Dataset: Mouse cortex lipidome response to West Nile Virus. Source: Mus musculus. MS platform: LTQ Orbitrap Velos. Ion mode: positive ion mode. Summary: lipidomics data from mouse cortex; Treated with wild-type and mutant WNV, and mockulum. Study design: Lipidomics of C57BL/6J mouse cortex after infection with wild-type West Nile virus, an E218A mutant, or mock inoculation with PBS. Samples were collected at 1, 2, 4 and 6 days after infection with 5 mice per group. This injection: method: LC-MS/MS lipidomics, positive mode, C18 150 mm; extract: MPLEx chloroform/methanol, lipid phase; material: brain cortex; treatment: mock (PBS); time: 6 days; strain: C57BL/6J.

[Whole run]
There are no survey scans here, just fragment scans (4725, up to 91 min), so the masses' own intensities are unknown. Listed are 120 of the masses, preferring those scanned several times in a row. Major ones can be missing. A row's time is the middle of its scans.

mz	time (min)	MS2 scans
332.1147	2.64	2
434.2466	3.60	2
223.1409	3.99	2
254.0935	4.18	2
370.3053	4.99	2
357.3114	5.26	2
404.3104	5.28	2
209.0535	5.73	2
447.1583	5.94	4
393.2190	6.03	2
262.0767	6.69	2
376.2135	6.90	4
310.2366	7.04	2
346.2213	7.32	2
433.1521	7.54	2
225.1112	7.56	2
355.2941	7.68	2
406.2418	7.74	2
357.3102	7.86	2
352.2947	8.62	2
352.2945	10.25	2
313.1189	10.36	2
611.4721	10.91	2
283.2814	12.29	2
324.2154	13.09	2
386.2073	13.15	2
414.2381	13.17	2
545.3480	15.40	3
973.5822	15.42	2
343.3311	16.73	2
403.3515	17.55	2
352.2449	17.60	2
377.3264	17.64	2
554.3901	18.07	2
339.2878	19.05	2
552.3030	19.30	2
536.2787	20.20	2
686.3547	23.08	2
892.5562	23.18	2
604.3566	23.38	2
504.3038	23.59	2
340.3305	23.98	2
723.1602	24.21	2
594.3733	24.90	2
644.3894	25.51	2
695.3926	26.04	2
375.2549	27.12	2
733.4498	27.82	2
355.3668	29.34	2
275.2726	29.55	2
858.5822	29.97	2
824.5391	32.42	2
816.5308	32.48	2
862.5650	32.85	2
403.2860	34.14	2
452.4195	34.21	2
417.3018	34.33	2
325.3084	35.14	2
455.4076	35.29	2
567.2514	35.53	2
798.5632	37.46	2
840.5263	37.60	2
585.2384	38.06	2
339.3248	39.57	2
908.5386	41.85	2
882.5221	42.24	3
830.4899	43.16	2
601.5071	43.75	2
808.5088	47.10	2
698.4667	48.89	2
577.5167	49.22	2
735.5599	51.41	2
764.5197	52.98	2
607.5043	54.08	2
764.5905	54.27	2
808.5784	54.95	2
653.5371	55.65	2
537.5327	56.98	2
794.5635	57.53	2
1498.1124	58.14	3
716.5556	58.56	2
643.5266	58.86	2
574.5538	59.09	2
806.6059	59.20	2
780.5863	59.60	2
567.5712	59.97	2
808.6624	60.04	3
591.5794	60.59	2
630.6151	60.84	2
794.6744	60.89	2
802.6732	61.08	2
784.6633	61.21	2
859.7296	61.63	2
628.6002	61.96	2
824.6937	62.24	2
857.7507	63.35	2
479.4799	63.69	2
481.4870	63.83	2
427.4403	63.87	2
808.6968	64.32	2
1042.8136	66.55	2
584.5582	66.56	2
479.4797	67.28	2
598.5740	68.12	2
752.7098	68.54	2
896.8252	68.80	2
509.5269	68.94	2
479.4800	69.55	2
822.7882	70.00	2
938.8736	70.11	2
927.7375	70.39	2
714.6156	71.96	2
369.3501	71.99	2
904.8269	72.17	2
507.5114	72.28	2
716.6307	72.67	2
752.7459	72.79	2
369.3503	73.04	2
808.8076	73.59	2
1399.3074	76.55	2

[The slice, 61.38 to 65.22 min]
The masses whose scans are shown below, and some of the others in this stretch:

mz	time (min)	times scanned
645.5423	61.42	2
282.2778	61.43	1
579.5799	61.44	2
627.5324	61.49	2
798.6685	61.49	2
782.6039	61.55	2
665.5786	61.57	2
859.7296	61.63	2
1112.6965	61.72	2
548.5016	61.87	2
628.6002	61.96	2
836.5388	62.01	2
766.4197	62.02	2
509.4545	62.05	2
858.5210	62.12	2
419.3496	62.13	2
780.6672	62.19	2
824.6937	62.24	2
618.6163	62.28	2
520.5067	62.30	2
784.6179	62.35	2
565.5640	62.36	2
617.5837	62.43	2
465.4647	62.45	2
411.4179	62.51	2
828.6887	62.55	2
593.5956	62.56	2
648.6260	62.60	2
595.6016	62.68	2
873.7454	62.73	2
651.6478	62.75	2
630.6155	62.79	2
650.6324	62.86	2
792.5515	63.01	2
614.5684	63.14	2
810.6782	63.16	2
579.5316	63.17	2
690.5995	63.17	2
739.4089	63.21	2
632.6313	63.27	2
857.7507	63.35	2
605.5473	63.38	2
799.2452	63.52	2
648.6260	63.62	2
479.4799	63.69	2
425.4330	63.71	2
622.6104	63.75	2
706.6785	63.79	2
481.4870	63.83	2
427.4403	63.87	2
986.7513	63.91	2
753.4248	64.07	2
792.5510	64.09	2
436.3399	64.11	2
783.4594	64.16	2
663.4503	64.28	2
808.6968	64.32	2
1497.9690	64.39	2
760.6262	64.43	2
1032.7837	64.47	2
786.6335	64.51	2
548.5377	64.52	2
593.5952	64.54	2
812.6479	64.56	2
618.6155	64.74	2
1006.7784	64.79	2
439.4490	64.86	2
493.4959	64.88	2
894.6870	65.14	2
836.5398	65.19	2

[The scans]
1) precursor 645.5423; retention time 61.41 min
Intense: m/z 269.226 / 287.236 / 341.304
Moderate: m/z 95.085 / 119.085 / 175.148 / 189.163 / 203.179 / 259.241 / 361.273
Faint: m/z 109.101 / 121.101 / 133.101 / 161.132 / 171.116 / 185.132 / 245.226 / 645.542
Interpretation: C41H73O5+; most likely C41H72O5 as [M+H]+. No structure assigned. (p = 1.00). Likely class: Glycerolipids.
Peak formulas, by exact mass:
- 645.542 C41H73O5+ (precursor)
- 361.273 C23H37O3+
- 341.304 C21H41O3+
- 287.236 C20H31O+
- 269.226 C20H29+
- 259.241 C19H31+
- 245.226 C18H29+
- 203.179 C15H23+
- 189.163 C14H21+
- 185.132 C14H17+
- 175.148 C13H19+
- 171.116 C13H15+
- 161.132 C12H17+
- 133.101 C10H13+
- 121.101 C9H13+
- 119.085 C9H11+
- 109.101 C8H13+
- 95.085 C7H11+

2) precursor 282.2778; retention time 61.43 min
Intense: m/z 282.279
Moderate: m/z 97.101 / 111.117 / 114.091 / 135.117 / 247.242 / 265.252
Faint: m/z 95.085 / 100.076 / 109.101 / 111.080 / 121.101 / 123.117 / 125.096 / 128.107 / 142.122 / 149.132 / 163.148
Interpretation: Ion formula C18H36NO+; adduct and structure open. (p = 1.00).
Peak formulas, by exact mass:
- 282.279 C18H36NO+ (precursor)
- 265.252 C18H33O+
- 247.242 C18H31+
- 149.132 C11H17+
- 142.122 C8H16NO+
- 135.117 C10H15+
- 128.107 C7H14NO+
- 125.096 C8H13O+
- 123.117 C9H15+
- 121.101 C9H13+
- 114.091 C6H12NO+
- 111.117 C8H15+
- 111.080 C7H11O+
- 109.101 C8H13+
- 100.076 C5H10NO+
- 97.101 C7H13+
- 95.085 C7H11+

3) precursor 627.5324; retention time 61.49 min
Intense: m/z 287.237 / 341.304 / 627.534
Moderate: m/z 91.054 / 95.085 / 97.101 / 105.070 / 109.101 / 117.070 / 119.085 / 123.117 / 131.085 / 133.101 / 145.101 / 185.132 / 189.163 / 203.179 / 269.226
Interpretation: C41H71O4+; most likely C41H72O5 as [M+H-H2O]+. No structure assigned. (p = 0.93).
Peak formulas, by exact mass:
- 627.534 C41H71O4+ (precursor)
- 341.304 C21H41O3+
- 287.237 C20H31O+
- 269.226 C20H29+
- 203.179 C15H23+
- 189.163 C14H21+
- 185.132 C14H17+
- 145.101 C11H13+
- 133.101 C10H13+
- 131.085 C10H11+
- 123.117 C9H15+
- 119.085 C9H11+
- 117.070 C9H9+
- 109.101 C8H13+
- 105.070 C8H9+
- 97.101 C7H13+
- 95.085 C7H11+
- 91.054 C7H7+

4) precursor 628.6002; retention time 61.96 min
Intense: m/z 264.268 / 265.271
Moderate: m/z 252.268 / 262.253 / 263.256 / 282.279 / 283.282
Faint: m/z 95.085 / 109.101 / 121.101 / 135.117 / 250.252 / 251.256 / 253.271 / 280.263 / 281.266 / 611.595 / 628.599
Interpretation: Cer 42:3;O2, C42H79NO3, [M+H-H2O]+; ceramide by its class-specific fragments. Only the total of carbons and double bonds is known.
Peak formulas, by exact mass:
- 628.599 C42H78NO2+ (precursor)
- 282.279 C18H36NO+
- 280.263 C18H34NO+
- 264.268 C18H34N+
- 262.253 C18H32N+
- 252.268 C17H34N+
- 250.252 C17H32N+
- 95.085 C7H11+

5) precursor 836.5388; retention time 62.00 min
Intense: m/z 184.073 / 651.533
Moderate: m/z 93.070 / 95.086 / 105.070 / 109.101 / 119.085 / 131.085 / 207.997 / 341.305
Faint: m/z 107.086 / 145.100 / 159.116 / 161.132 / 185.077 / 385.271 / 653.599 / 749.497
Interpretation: Lipid PS 40:6 (C46H78NO10P, [M+H]+); chains and positions are not fixed. (p = 0.97).
Peak formulas, by exact mass:
- 341.305 C21H41O3+
- 184.073 C5H15NO4P+
- 161.132 C12H17+
- 159.116 C12H15+
- 145.100 C11H13+
- 131.085 C10H11+
- 119.085 C9H11+
- 109.101 C8H13+
- 107.086 C8H11+
- 105.070 C8H9+
- 95.086 C7H11+
- 93.070 C7H9+

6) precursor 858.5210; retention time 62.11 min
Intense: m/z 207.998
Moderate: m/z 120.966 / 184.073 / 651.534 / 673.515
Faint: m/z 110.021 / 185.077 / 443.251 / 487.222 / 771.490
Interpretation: C46H78NNaO10P+; most likely C46H78NO10P as [M+Na]+. No structure assigned. (p = 0.98).
Peak formulas, by exact mass:
- 207.998 C3H8NNaO6P+
- 110.021 C3H5NNaO2+

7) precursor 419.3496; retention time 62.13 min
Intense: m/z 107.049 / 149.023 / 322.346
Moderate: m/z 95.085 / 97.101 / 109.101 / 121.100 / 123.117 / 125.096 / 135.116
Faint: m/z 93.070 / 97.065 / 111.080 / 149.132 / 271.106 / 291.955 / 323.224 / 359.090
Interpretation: Tentative composition C27H47O3+. (p = 0.66).
Possible structures for C27H46O3 [M+H]+ (probability):
- 7alpha,25-dihydroxycholesterol, CC(CCCC(C)(C)O)C1CCC2C3C(O)C=C4CC(O)CCC4(C)C3CCC12C, p=0.20
- other, p=0.80
Peak formulas, by exact mass:
- 149.132 C11H17+
- 135.116 C10H15+
- 125.096 C8H13O+
- 123.117 C9H15+
- 121.100 C9H13+
- 111.080 C7H11O+
- 109.101 C8H13+
- 107.049 C7H7O+
- 97.101 C7H13+
- 97.065 C6H9O+
- 95.085 C7H11+
- 93.070 C7H9+

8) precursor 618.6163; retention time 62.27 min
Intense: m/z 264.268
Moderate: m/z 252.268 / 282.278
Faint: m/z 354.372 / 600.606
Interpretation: Fragments are those of a ceramide. Mass fits Cer 18:1;O2/23:0, C41H81NO3, as [M+H-H2O]+. Double-bond positions are not determined.
Peak formulas, by exact mass:
- 282.278 C18H36NO+
- 264.268 C18H34N+
- 252.268 C17H34N+

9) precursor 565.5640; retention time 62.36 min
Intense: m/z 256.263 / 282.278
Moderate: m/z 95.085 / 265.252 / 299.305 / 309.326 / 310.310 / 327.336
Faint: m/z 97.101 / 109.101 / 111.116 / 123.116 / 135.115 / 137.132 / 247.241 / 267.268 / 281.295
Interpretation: C36H73N2O2+; most likely C36H72N2O2 as [M+H]+. No structure assigned. (p = 0.99).
Possible structures for C36H72N2O2 [M+H]+ (probability):
- CCCCCCCCCCCCCCCCCC(=O)NC(C)NC(=O)CCCCCCCCCCCCCCC (in silico), p=0.17
- N-[1-(hexadecanoylamino)butyl]hexadecanamide, CCCCCCCCCCCCCCCC(=O)NC(CCC)NC(=O)CCCCCCCCCCCCCCC, p=0.05
- other, p=0.78
Peak formulas, by exact mass:
- 327.336 C20H43N2O+
- 310.310 C20H40NO+
- 309.326 C20H41N2+
- 299.305 C18H39N2O+
- 282.278 C18H36NO+
- 281.295 C18H37N2+
- 265.252 C18H33O+
- 256.263 C16H34NO+
- 247.241 C18H31+
- 123.116 C9H15+
- 109.101 C8H13+
- 97.101 C7H13+
- 95.085 C7H11+

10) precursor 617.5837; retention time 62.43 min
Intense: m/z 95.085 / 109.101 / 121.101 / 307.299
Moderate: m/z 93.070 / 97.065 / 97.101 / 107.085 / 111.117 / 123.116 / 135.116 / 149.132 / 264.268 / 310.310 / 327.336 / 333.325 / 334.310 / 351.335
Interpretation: Level 4: C41H76O3 | [M+H]+.
Peak formulas, by exact mass:
- 307.299 C21H39O+
- 149.132 C11H17+
- 135.116 C10H15+
- 123.116 C9H15+
- 121.101 C9H13+
- 111.117 C8H15+
- 109.101 C8H13+
- 107.085 C8H11+
- 97.101 C7H13+
- 97.065 C6H9O+
- 95.085 C7H11+
- 93.070 C7H9+

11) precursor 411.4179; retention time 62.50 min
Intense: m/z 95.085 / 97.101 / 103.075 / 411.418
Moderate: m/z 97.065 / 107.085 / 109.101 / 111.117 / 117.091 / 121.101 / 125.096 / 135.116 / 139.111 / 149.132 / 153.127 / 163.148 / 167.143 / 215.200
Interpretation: Ion formula C27H55O2+; adduct and structure open. (p = 0.91).
Peak formulas, by exact mass:
- 411.418 C27H55O2+ (precursor)
- 215.200 C13H27O2+
- 167.143 C11H19O+
- 163.148 C12H19+
- 153.127 C10H17O+
- 149.132 C11H17+
- 139.111 C9H15O+
- 135.116 C10H15+
- 125.096 C8H13O+
- 121.101 C9H13+
- 117.091 C6H13O2+
- 111.117 C8H15+
- 109.101 C8H13+
- 107.085 C8H11+
- 103.075 C5H11O2+
- 97.101 C7H13+
- 97.065 C6H9O+
- 95.085 C7H11+

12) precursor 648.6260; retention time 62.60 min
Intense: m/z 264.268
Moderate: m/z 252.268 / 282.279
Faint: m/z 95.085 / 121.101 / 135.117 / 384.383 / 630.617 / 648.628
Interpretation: Lipid: Cer 18:1;O2/24:1 (C42H81NO3, [M+H]+).
Peak formulas, by exact mass:
- 648.628 C42H82NO3+ (precursor)
- 630.617 C42H80NO2+
- 282.279 C18H36NO+
- 264.268 C18H34N+
- 252.268 C17H34N+

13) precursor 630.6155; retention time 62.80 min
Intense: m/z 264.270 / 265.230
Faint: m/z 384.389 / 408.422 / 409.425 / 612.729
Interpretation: Fragments are those of a ceramide. Mass fits Cer 18:1;O2/24:1, C42H81NO3, as [M+H-H2O]+. Double-bond positions are not determined.

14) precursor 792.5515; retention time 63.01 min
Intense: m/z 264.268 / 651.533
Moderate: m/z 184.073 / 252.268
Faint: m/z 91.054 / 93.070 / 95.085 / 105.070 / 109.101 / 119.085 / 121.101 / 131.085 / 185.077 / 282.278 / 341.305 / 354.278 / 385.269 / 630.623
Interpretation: Ion formula C45H79NO8P+; adduct and structure open. (p = 1.00).
Peak formulas, by exact mass:
- 651.533 C43H71O4+
- 341.305 C21H41O3+
- 282.278 C18H36NO+
- 264.268 C18H34N+
- 252.268 C17H34N+
- 184.073 C5H15NO4P+
- 131.085 C10H11+
- 121.101 C9H13+
- 119.085 C9H11+
- 109.101 C8H13+
- 105.070 C8H9+
- 95.085 C7H11+
- 93.070 C7H9+
- 91.054 C7H7+

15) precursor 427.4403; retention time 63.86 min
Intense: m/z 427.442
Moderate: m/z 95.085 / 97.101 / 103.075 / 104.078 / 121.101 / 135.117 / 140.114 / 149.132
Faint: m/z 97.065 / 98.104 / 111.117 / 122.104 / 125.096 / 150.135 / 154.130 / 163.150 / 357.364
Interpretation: Small ions: 149.132 C11H17+, 135.117 C10H15+, 121.101 C9H13+, 111.117 C8H15+, 103.075 C5H11O2+, 97.101 C7H13+, 97.065 C6H9O+, 95.085 C7H11+. Formula: undetermined. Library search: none.

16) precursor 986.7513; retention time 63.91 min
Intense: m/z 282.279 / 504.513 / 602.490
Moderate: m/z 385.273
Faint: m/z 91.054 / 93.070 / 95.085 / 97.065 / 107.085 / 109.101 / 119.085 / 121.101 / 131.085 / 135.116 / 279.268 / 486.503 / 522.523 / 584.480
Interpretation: Tentative composition C59H105NO8P+. (p = 0.59).
Possible structures for C59H104NO8P [M+H]+ (probability):
- CCC=CCC=CCC=CCC=CCC=CCC=CCCC(=O)OC(COC=CCCCCCCCCCCCCCC)COP(=O)(O)OCCNC(=O)CCCCCCCCCCCCCCC, p=0.41
- other, p=0.59
Peak formulas, by exact mass:
- 584.480 C34H67NO4P+
- 504.513 C34H66NO+
- 385.273 C25H37O3+
- 282.279 C18H36NO+
- 279.268 C19H35O+
- 121.101 C9H13+
- 95.085 C7H11+
- 93.070 C7H9+

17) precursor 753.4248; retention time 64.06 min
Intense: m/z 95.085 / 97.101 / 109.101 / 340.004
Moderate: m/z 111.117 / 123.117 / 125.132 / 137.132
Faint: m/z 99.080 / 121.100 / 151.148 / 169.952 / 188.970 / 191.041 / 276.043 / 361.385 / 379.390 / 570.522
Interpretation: Small ions: 151.148 C11H19+, 137.132 C10H17+, 125.132 C9H17+, 123.117 C9H15+, 111.117 C8H15+, 109.101 C8H13+, 97.101 C7H13+, 95.085 C7H11+. Formula: undetermined. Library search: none.

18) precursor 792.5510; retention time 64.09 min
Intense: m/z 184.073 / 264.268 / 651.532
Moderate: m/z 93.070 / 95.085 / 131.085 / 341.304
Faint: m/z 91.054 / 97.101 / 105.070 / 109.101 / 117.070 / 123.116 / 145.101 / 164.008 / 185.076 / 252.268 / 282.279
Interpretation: Ion formula C45H79NO8P+; adduct and structure open. (p = 1.00).
Peak formulas, by exact mass:
- 341.304 C21H41O3+
- 282.279 C18H36NO+
- 264.268 C18H34N+
- 252.268 C17H34N+
- 184.073 C5H15NO4P+
- 145.101 C11H13+
- 131.085 C10H11+
- 123.116 C9H15+
- 117.070 C9H9+
- 109.101 C8H13+
- 105.070 C8H9+
- 97.101 C7H13+
- 95.085 C7H11+
- 93.070 C7H9+
- 91.054 C7H7+

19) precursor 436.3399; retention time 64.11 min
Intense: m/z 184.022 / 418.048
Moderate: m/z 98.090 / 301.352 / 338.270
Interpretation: Tentative composition C26H46NO4+.

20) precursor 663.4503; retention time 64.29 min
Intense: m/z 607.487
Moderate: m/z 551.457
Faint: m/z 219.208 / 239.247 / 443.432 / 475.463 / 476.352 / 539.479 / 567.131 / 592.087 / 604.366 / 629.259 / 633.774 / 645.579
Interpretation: Ion formula C42H64O4P+; adduct and structure open. This scan alone may not settle the call.

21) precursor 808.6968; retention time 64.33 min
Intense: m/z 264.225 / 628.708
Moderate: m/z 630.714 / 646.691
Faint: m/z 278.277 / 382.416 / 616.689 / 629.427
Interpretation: Ion formula C49H94NO7+; adduct and structure open. This scan alone may not settle the call.

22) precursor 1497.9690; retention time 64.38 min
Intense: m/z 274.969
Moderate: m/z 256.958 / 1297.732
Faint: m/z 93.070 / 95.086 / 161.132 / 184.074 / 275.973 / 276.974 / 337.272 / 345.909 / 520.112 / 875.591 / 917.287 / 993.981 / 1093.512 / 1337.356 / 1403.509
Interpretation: Tentative composition C83H144NaO17P2+. (p = 0.53).
Peak formulas, by exact mass:
- 337.272 C21H37O3+
- 274.969 C3H10NaO9P2+
- 256.958 C3H8NaO8P2+
- 161.132 C12H17+
- 95.086 C7H11+
- 93.070 C7H9+

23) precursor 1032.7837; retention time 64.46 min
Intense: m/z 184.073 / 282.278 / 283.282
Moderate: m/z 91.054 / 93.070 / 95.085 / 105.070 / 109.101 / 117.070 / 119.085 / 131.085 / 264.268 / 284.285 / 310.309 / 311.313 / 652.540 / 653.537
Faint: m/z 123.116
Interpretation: Tentative composition C61H109NO9P+. What was isolated is the M+2 isotope of that ion. (p = 0.63)

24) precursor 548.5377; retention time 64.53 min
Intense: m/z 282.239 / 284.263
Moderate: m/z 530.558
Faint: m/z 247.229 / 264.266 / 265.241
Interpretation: Ion formula C36H70NO2+; adduct and structure open. This scan alone may not settle the call. Some main peaks are unassigned, so the spectrum may be mixed.

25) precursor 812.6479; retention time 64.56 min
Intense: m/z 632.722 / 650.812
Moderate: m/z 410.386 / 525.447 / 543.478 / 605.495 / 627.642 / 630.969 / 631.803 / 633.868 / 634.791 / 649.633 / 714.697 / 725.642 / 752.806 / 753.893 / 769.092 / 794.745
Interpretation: Ion formula C47H91NO7P+; adduct and structure open. This scan alone may not settle the call.

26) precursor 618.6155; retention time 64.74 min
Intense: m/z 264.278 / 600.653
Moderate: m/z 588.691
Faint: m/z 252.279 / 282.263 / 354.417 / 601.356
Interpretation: Ion formula C41H80NO2+; adduct and structure open. This scan alone may not settle the call. Some main peaks are unassigned, so the spectrum may be mixed.

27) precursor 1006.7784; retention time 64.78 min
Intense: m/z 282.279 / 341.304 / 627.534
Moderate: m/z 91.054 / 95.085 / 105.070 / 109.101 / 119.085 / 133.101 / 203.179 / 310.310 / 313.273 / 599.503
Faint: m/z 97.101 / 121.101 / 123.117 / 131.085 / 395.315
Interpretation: Tentative composition C59H109NO9P+. (p = 0.68).
Possible structures for C59H108NO9P [M+H]+ (probability):
- CCCCCC=CCC=CCC=CCC=CCCCC(=O)OC(COC(=O)CCCCCCCCCCCCCCCCC)COP(=O)(O)OCCNC(=O)CCCCCCCCCCCCCCC, p=0.25
- CCCCCC=CCC=CCC=CCC=CCCCC(=O)OCC(COP(=O)(O)OCCNC(=O)CCCCCCCCCCCCCCC)OC(=O)CCCCCCCCCCCCCCCCC, p=0.20
- other, p=0.55
Peak formulas, by exact mass:
- 627.534 C41H71O4+
- 599.503 C39H67O4+
- 395.315 C24H43O4+
- 341.304 C21H41O3+
- 313.273 C19H37O3+
- 310.310 C20H40NO+
- 282.279 C18H36NO+
- 203.179 C15H23+
- 133.101 C10H13+
- 131.085 C10H11+
- 123.117 C9H15+
- 121.101 C9H13+
- 119.085 C9H11+
- 109.101 C8H13+
- 105.070 C8H9+
- 97.101 C7H13+
- 95.085 C7H11+
- 91.054 C7H7+

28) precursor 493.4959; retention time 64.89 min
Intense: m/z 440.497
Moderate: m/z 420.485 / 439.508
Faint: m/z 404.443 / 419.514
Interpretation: Tentative composition C33H65O2+. This ion alone may not settle the call.

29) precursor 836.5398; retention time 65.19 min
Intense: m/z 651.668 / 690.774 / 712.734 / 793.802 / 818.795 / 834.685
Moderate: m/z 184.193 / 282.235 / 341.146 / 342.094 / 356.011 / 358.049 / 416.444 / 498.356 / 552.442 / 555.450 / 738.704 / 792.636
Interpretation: Ion formula C46H79NO10P+; adduct and structure open. This scan alone may not settle the call.

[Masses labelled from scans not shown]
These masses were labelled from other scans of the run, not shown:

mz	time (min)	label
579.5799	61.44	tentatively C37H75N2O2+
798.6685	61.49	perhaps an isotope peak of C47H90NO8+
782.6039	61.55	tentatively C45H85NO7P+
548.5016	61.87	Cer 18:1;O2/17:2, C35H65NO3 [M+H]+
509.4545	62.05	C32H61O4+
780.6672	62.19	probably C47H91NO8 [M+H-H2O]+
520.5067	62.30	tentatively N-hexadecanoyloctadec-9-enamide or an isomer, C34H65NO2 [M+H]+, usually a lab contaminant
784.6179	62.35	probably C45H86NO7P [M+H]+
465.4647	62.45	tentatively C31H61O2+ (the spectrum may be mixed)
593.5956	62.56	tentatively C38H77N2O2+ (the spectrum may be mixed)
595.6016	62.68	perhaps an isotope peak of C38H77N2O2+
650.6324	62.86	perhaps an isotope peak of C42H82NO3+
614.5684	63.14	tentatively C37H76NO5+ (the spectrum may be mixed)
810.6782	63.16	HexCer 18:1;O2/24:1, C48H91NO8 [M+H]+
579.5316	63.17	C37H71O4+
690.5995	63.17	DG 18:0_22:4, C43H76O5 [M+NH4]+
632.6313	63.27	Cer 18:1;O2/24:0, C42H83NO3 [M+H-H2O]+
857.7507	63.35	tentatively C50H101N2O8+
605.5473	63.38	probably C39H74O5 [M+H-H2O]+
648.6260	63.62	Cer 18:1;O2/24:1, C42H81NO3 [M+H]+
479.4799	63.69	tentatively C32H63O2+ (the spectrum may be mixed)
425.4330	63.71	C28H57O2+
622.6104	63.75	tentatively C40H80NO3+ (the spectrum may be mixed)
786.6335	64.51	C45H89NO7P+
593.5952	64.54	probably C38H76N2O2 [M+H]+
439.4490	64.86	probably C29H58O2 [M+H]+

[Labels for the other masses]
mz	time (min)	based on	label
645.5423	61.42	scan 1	probably C41H72O5 [M+H]+
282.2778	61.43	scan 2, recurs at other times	C18H36NO+ (perhaps background, or a peak's tail)
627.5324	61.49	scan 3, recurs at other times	probably C41H72O5 [M+H-H2O]+ (perhaps background, or a peak's tail)
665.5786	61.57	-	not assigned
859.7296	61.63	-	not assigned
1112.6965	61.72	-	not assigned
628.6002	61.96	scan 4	Cer 42:3;O2, C42H79NO3 [M+H-H2O]+
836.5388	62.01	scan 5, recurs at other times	PS 40:6, C46H78NO10P [M+H]+ (perhaps background, or a peak's tail)
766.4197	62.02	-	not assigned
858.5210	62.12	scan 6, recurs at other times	probably C46H78NO10P [M+Na]+ (perhaps background, or a peak's tail)
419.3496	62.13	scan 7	tentatively C27H47O3+
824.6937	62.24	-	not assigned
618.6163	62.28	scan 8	Cer 18:1;O2/23:0, C41H81NO3 [M+H-H2O]+
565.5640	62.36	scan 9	probably C36H72N2O2 [M+H]+
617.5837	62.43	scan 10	probably C41H76O3 [M+H]+
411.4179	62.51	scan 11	C27H55O2+
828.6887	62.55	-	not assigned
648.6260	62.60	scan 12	Cer 18:1;O2/24:1, C42H81NO3 [M+H]+
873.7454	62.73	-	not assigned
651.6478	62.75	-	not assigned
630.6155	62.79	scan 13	Cer 18:1;O2/24:1, C42H81NO3 [M+H-H2O]+
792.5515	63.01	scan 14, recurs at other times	C45H79NO8P+ (perhaps background, or a peak's tail)
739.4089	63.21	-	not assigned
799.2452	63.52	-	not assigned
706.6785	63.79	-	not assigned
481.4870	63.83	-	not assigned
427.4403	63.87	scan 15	not assigned
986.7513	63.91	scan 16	tentatively C59H105NO8P+
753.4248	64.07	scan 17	not assigned
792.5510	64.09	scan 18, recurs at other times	C45H79NO8P+ (perhaps background, or a peak's tail)
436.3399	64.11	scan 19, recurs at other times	tentatively C26H46NO4+ (perhaps background, or a peak's tail)
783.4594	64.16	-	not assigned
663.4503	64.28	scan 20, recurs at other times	probably C42H64O4P+ (perhaps background, or a peak's tail)
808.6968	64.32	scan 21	probably C49H94NO7+
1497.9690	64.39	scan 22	tentatively C83H144NaO17P2+
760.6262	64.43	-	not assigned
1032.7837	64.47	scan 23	perhaps an isotope peak of C61H109NO9P+
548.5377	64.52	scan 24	probably C36H70NO2+ (the spectrum may be mixed)
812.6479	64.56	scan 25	probably C47H91NO7P+
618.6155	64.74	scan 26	probably C41H80NO2+ (the spectrum may be mixed)
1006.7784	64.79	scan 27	tentatively C59H109NO9P+
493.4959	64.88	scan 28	tentatively C33H65O2+
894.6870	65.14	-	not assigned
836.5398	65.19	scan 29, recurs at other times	probably C46H79NO10P+ (perhaps background, or a peak's tail)